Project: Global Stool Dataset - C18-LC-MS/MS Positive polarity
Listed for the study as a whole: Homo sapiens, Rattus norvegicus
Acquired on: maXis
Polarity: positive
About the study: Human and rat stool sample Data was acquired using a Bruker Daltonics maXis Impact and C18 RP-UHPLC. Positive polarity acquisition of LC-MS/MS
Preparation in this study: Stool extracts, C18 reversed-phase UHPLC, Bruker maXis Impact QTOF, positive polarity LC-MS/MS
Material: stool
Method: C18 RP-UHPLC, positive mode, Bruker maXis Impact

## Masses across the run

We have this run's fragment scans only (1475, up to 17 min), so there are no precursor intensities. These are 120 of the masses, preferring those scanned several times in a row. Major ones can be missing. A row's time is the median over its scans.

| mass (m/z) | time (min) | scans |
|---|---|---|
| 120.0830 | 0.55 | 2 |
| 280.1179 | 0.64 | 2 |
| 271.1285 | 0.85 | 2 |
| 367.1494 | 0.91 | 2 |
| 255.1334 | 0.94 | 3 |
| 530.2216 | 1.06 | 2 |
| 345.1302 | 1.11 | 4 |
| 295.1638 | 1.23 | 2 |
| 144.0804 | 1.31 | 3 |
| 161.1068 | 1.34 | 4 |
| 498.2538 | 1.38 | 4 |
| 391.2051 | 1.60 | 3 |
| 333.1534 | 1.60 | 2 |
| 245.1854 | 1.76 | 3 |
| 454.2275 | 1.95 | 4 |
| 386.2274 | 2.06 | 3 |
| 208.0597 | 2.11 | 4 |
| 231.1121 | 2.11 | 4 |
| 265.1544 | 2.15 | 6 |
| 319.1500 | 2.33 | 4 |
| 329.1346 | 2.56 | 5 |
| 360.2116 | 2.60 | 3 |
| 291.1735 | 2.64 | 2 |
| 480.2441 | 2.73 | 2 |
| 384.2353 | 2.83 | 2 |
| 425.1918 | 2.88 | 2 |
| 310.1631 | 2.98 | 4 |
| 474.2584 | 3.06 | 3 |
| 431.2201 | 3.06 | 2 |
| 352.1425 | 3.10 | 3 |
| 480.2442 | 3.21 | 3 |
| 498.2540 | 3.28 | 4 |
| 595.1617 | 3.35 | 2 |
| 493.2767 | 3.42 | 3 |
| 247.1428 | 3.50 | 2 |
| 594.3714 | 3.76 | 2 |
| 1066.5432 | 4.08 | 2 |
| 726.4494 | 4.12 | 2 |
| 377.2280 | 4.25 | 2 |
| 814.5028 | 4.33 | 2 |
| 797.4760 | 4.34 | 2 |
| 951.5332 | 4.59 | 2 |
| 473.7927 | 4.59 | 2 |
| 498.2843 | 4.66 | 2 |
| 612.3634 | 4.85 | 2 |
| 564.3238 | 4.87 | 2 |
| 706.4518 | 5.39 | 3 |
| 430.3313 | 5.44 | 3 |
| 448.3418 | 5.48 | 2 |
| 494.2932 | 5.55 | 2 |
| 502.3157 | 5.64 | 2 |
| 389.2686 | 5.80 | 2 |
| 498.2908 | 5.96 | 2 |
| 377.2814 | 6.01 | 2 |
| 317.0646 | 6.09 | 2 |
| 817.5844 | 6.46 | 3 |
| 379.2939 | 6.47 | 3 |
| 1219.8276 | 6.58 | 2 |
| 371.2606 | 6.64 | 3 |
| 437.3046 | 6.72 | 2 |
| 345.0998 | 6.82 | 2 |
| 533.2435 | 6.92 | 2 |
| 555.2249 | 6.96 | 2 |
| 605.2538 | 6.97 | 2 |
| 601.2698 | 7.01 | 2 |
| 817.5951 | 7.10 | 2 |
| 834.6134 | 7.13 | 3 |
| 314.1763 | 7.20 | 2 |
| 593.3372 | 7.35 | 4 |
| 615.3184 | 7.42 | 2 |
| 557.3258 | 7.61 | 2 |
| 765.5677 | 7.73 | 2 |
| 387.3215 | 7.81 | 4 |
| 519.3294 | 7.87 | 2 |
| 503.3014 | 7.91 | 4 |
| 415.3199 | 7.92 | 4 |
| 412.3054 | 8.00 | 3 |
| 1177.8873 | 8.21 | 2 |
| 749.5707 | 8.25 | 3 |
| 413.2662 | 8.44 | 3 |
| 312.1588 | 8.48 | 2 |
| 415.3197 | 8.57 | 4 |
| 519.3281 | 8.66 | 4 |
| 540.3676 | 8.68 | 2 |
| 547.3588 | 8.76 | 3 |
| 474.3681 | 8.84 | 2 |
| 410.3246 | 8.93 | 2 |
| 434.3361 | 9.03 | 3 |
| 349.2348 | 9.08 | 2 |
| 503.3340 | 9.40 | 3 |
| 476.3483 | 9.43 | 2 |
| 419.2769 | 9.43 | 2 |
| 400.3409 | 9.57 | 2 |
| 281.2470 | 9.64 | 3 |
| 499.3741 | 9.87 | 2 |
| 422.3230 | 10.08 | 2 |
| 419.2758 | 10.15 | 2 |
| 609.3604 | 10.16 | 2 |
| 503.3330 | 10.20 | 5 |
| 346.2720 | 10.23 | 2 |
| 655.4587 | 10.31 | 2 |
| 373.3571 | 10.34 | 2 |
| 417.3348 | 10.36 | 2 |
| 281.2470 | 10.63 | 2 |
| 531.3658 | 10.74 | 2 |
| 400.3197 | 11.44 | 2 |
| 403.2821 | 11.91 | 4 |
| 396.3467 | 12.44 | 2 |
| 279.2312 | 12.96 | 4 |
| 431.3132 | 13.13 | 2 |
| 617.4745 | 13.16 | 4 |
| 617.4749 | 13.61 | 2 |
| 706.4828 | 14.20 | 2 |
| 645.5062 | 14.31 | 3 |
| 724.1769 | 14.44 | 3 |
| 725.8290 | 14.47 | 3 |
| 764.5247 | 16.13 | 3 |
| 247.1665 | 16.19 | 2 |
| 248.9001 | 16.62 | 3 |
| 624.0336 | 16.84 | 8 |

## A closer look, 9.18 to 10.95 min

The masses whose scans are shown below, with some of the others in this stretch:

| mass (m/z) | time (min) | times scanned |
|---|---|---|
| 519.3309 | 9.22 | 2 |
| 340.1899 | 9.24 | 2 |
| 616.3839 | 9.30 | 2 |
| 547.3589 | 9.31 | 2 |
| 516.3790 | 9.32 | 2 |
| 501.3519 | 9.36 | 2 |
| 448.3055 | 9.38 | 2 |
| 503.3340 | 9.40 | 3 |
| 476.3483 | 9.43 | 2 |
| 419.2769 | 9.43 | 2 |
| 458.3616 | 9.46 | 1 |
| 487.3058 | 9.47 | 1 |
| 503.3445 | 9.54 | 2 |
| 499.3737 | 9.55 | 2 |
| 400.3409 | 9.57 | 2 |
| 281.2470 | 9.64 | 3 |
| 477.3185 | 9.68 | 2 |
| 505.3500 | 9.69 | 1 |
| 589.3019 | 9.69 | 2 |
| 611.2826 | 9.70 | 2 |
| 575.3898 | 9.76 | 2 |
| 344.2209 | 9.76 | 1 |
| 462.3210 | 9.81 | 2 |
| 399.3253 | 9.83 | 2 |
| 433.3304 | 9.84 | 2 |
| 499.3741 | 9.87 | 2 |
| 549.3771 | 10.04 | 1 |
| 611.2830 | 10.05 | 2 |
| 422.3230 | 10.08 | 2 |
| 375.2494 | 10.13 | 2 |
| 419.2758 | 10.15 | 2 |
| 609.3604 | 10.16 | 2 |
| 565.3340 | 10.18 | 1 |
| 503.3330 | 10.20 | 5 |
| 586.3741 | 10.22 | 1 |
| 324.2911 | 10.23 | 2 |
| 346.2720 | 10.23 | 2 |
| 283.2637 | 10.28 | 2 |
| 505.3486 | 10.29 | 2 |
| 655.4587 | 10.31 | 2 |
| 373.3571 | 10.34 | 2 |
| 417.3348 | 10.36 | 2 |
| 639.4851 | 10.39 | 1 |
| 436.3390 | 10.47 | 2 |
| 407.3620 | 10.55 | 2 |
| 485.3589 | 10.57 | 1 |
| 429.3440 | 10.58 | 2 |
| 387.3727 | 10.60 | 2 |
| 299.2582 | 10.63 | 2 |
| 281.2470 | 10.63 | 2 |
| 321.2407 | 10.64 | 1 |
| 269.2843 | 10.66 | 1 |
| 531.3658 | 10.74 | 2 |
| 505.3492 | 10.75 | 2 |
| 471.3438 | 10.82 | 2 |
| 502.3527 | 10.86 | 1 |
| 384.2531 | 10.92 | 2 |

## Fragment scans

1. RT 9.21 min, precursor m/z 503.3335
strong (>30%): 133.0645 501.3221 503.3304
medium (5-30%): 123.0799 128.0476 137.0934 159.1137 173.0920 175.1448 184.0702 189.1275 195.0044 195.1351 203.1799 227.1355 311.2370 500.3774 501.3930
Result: Ion formula probably C28H48NaO6+. This scan alone may not settle the call.

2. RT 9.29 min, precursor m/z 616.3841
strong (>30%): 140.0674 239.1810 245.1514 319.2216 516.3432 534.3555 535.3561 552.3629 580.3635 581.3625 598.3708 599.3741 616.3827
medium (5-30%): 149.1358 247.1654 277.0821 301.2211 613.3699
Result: Mass differences fit H2O to 598.3708, 2 H2O to 580.3635, CH2O2 + H2O to 552.3629. Ranked ion formulas (unconfirmed): C33H55NNaO8+ 0.21.

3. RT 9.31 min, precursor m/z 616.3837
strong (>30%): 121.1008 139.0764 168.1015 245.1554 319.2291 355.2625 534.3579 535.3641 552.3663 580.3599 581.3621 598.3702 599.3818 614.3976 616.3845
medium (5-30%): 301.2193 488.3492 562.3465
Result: Mass differences fit H2O to 598.3702, 2 H2O to 580.3599, 3 H2O to 562.3465, CH2O2 + H2O to 552.3663. Fragment formulas: 598.3702 C35H52NO7+, 580.3599 C35H50NO6+, 534.3579 C34H48NO4+, 355.2625 C24H35O2+, 245.1554 C16H21O2+, 121.1008 C9H13+. Ion formula probably C35H54NO8+.

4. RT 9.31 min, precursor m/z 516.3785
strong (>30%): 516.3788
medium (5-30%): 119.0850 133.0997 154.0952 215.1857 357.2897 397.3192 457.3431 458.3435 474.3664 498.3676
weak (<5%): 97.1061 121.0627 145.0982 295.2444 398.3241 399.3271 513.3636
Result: Mass differences fit H2O to 498.3676, C2H2O to 474.3664.

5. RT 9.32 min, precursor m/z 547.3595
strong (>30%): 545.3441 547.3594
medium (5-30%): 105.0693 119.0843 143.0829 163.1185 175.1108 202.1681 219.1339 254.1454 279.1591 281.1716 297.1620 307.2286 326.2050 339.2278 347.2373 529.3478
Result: Mass differences fit H2O to 529.3478.

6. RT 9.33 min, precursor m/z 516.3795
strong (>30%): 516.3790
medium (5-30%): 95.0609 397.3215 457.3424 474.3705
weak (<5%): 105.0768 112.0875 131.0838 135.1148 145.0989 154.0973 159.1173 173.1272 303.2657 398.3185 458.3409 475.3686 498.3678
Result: Mass differences fit H2O to 498.3678, C2H2O to 474.3705. Small ions: 95.0609 C5H7N2+. Ranked ion formulas (unconfirmed): C30H50N3O4+ 0.44.

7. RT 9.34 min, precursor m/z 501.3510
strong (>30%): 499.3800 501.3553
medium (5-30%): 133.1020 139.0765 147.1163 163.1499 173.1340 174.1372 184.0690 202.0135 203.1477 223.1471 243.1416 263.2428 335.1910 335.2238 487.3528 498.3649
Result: No annotation.

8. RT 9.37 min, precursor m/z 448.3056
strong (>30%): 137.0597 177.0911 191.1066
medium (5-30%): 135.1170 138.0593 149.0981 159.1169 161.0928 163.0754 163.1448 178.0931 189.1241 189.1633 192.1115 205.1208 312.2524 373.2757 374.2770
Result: Mass differences fit C2H5NO2 to 373.2757. Fragment formulas: 373.2757 C24H37O3+, 312.2524 C18H34NO3+, 191.1066 C12H15O2+, 177.0911 C11H13O2+, 163.0754 C10H11O2+, 137.0597 C8H9O2+. Ion formula probably C26H42NO5+.

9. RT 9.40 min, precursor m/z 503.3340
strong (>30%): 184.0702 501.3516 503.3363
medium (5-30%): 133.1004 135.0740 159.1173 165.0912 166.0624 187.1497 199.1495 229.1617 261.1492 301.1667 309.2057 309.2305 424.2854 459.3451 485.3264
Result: Mass differences fit H2O to 485.3264, CO2 to 459.3451.

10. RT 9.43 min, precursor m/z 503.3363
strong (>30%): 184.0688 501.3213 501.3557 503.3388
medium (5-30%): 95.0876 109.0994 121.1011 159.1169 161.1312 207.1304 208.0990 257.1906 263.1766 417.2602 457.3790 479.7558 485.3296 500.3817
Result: Ion formula probably C28H48NaO6+. This scan alone may not settle the call.

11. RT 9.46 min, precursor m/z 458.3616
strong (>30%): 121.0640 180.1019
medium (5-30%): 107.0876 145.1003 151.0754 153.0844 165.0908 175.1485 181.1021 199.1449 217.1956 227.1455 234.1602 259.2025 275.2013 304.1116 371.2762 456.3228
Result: Ion formula probably C29H48NO3+.

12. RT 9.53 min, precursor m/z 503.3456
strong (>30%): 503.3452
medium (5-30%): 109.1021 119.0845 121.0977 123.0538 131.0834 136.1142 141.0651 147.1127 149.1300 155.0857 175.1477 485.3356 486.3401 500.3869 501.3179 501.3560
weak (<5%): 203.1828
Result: Mass differences fit H2O to 485.3356. Small ions: 109.1021 C8H13+.

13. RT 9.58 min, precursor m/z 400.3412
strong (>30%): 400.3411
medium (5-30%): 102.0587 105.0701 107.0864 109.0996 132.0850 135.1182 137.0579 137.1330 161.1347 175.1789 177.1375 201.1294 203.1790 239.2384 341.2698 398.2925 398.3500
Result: Mass differences fit C3H9N to 341.2698. Fragments: 341.2698 C20H37O4+, 239.2384 C16H31O+, 105.0701 C8H9+. Ion formula probably C23H46NO4+.

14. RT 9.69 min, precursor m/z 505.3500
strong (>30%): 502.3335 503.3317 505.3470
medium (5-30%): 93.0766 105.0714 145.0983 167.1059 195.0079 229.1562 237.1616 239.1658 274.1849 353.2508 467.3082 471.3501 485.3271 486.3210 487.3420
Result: Mass differences fit H2O to 487.3420.

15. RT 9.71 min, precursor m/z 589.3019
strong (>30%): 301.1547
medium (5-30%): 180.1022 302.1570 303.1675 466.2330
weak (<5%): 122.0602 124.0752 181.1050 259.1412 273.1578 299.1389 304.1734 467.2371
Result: Peaks explained: 299.1389 C17H19N2O3+, 180.1022 C10H14NO2+. C33H41N4O6+; most likely C33H40N4O6 as [M+H]+. No structure assigned. Class: Tetrapyrroles and derivatives.

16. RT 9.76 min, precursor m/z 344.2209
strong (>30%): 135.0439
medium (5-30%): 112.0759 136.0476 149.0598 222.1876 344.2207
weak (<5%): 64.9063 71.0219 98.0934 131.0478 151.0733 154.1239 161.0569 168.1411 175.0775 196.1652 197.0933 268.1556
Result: Fragments: 149.0598 C9H9O2+, 135.0439 C8H7O2+, 112.0759 C6H10NO+. The ion is C21H30NO3+. Class: Benzodioxoles.

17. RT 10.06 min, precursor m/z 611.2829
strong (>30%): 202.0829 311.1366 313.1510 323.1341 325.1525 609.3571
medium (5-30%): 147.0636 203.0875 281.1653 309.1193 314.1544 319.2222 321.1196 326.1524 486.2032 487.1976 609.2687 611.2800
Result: C33H40N4NaO6+; most likely C33H40N4O6 as [M+Na]+. No structure assigned. Class: Tetrapyrroles and derivatives.
Structure candidates for C33H40N4O6 [M+Na]+, most likely first: C=CC1=C(C)C(Cc2[nH]c(Cc3[nH]c(CC4NC(=O)C(C)=C4C=C)c(C)c3CCC(=O)O)c(CCC(=O)O)c2C)NC1=O, p=0.28 | something else, p=0.72

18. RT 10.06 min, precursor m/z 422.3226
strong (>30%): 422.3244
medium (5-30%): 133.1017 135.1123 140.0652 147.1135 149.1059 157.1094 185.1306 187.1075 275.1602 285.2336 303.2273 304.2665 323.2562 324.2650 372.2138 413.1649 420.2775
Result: Ion formula probably C23H45NNaO4+. This ion alone may not settle the call.

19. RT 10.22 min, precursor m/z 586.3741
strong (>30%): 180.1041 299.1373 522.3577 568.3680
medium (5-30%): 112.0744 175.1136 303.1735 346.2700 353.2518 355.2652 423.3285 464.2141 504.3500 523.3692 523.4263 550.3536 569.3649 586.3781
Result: Mass differences fit 2 H2O to 550.3536, CH2O2 + H2O to 522.3577.

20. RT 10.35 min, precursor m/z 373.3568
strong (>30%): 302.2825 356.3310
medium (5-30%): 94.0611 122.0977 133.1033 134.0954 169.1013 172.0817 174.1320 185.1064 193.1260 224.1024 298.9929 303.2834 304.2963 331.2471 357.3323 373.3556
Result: Mass differences fit NH3 to 356.3310. The ion is C25H45N2+. This scan alone may not settle the call.

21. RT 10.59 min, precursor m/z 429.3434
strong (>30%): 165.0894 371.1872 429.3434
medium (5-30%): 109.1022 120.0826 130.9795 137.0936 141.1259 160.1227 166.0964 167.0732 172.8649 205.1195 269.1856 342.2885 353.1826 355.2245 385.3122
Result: Ion formula probably C25H46N2NaO2+. This ion alone may not settle the call.

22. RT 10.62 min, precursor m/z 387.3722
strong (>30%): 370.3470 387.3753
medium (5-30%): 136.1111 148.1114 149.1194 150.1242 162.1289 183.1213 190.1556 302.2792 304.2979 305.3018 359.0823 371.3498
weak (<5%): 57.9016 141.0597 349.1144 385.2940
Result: Assigned product ions: 370.3470 C26H44N+, 304.2979 C21H38N+, 162.1289 C11H16N+, 148.1114 C10H14N+, 136.1111 C9H14N+. The ion is C26H47N2+.

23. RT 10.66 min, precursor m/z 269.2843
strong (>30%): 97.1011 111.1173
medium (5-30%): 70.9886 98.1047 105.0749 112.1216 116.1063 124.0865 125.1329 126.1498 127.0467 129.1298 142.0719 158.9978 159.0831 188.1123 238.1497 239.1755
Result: Assigned ions: 125.1329 C9H17+, 111.1173 C8H15+, 97.1011 C7H13+. Tentatively the lipid FOH 18:1 (C18H36O, [M+H]+).

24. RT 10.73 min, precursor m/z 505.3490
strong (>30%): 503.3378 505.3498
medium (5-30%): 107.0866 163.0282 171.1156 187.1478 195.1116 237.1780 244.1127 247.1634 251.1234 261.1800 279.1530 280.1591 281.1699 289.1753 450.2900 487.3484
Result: Small ions: 107.0866 C8H11+. Ranked ion formulas (unconfirmed): C25H49N2O8+ 0.12.

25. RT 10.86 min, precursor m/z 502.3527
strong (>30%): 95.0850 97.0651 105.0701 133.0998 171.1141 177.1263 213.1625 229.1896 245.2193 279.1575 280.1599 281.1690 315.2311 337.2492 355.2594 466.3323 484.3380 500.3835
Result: Mass differences fit H2O to 484.3380, 2 H2O to 466.3323. Fragment formulas: 484.3380 C30H46NO4+, 466.3323 C30H44NO3+, 279.1575 C16H23O4+, 95.0850 C7H11+. Ion formula probably C30H48NO5+.

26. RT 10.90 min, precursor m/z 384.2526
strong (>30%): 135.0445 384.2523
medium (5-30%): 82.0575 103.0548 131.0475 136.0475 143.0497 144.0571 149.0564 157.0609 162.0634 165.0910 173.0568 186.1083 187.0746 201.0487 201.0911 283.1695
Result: Assigned product ions: 135.0445 C8H7O2+, 131.0475 C9H7O+. The ion is C24H34NO3+. Class: Benzodioxoles.

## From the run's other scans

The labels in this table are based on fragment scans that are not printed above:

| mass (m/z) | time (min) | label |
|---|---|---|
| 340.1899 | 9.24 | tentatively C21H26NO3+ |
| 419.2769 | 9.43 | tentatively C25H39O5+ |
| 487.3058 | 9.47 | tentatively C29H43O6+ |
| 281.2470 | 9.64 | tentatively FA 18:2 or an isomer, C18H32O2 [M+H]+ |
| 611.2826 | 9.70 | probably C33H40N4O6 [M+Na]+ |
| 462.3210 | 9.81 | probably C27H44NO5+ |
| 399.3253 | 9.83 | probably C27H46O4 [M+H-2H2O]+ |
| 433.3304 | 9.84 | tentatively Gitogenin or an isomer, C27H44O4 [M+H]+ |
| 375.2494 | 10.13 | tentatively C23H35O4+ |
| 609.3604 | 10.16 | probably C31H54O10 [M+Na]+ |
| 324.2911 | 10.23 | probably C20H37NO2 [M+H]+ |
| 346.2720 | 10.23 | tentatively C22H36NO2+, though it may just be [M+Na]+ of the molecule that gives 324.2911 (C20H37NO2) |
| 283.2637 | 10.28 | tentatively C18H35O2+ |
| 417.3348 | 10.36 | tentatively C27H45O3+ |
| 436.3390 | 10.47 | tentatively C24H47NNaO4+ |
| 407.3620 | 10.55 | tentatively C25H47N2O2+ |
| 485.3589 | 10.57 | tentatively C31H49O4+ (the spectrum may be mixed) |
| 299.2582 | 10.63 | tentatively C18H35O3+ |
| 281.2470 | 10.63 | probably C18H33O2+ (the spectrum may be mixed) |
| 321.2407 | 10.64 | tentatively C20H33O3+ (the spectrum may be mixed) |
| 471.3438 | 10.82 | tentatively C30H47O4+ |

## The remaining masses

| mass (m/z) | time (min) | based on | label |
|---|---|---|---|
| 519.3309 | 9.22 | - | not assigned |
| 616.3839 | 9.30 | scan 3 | tentatively C35H54NO8+ |
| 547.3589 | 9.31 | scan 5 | not assigned |
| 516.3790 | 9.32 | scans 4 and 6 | not assigned |
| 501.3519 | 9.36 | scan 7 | not assigned |
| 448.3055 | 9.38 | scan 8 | tentatively C26H42NO5+ |
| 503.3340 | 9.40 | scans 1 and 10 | tentatively C28H48NaO6+ |
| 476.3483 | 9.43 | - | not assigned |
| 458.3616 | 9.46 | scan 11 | tentatively C29H48NO3+ |
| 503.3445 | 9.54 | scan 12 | not assigned |
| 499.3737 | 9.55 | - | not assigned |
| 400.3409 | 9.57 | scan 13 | tentatively C23H46NO4+ |
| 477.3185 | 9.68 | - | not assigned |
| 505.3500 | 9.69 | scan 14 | not assigned |
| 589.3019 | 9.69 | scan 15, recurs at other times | probably C33H40N4O6 [M+H]+ (perhaps background, or a peak's tail) |
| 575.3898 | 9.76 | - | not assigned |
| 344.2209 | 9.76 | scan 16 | C21H30NO3+ |
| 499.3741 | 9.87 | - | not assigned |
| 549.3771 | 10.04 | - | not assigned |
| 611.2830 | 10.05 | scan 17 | probably C33H40N4O6 [M+Na]+ |
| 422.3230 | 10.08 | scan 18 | tentatively C23H45NNaO4+ |
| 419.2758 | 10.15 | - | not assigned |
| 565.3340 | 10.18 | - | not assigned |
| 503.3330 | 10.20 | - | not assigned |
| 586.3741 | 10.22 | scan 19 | not assigned |
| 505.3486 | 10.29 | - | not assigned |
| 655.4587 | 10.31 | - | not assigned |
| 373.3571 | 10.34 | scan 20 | probably C25H45N2+ |
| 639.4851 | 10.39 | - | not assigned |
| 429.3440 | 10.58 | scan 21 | tentatively C25H46N2NaO2+ |
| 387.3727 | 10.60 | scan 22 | C26H47N2+ |
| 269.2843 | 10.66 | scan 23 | tentatively FOH 18:1, C18H36O [M+H]+ |
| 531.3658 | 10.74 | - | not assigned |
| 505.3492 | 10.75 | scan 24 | not assigned |
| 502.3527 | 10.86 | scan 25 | tentatively C30H48NO5+ |
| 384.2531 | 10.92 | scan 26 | C24H34NO3+ |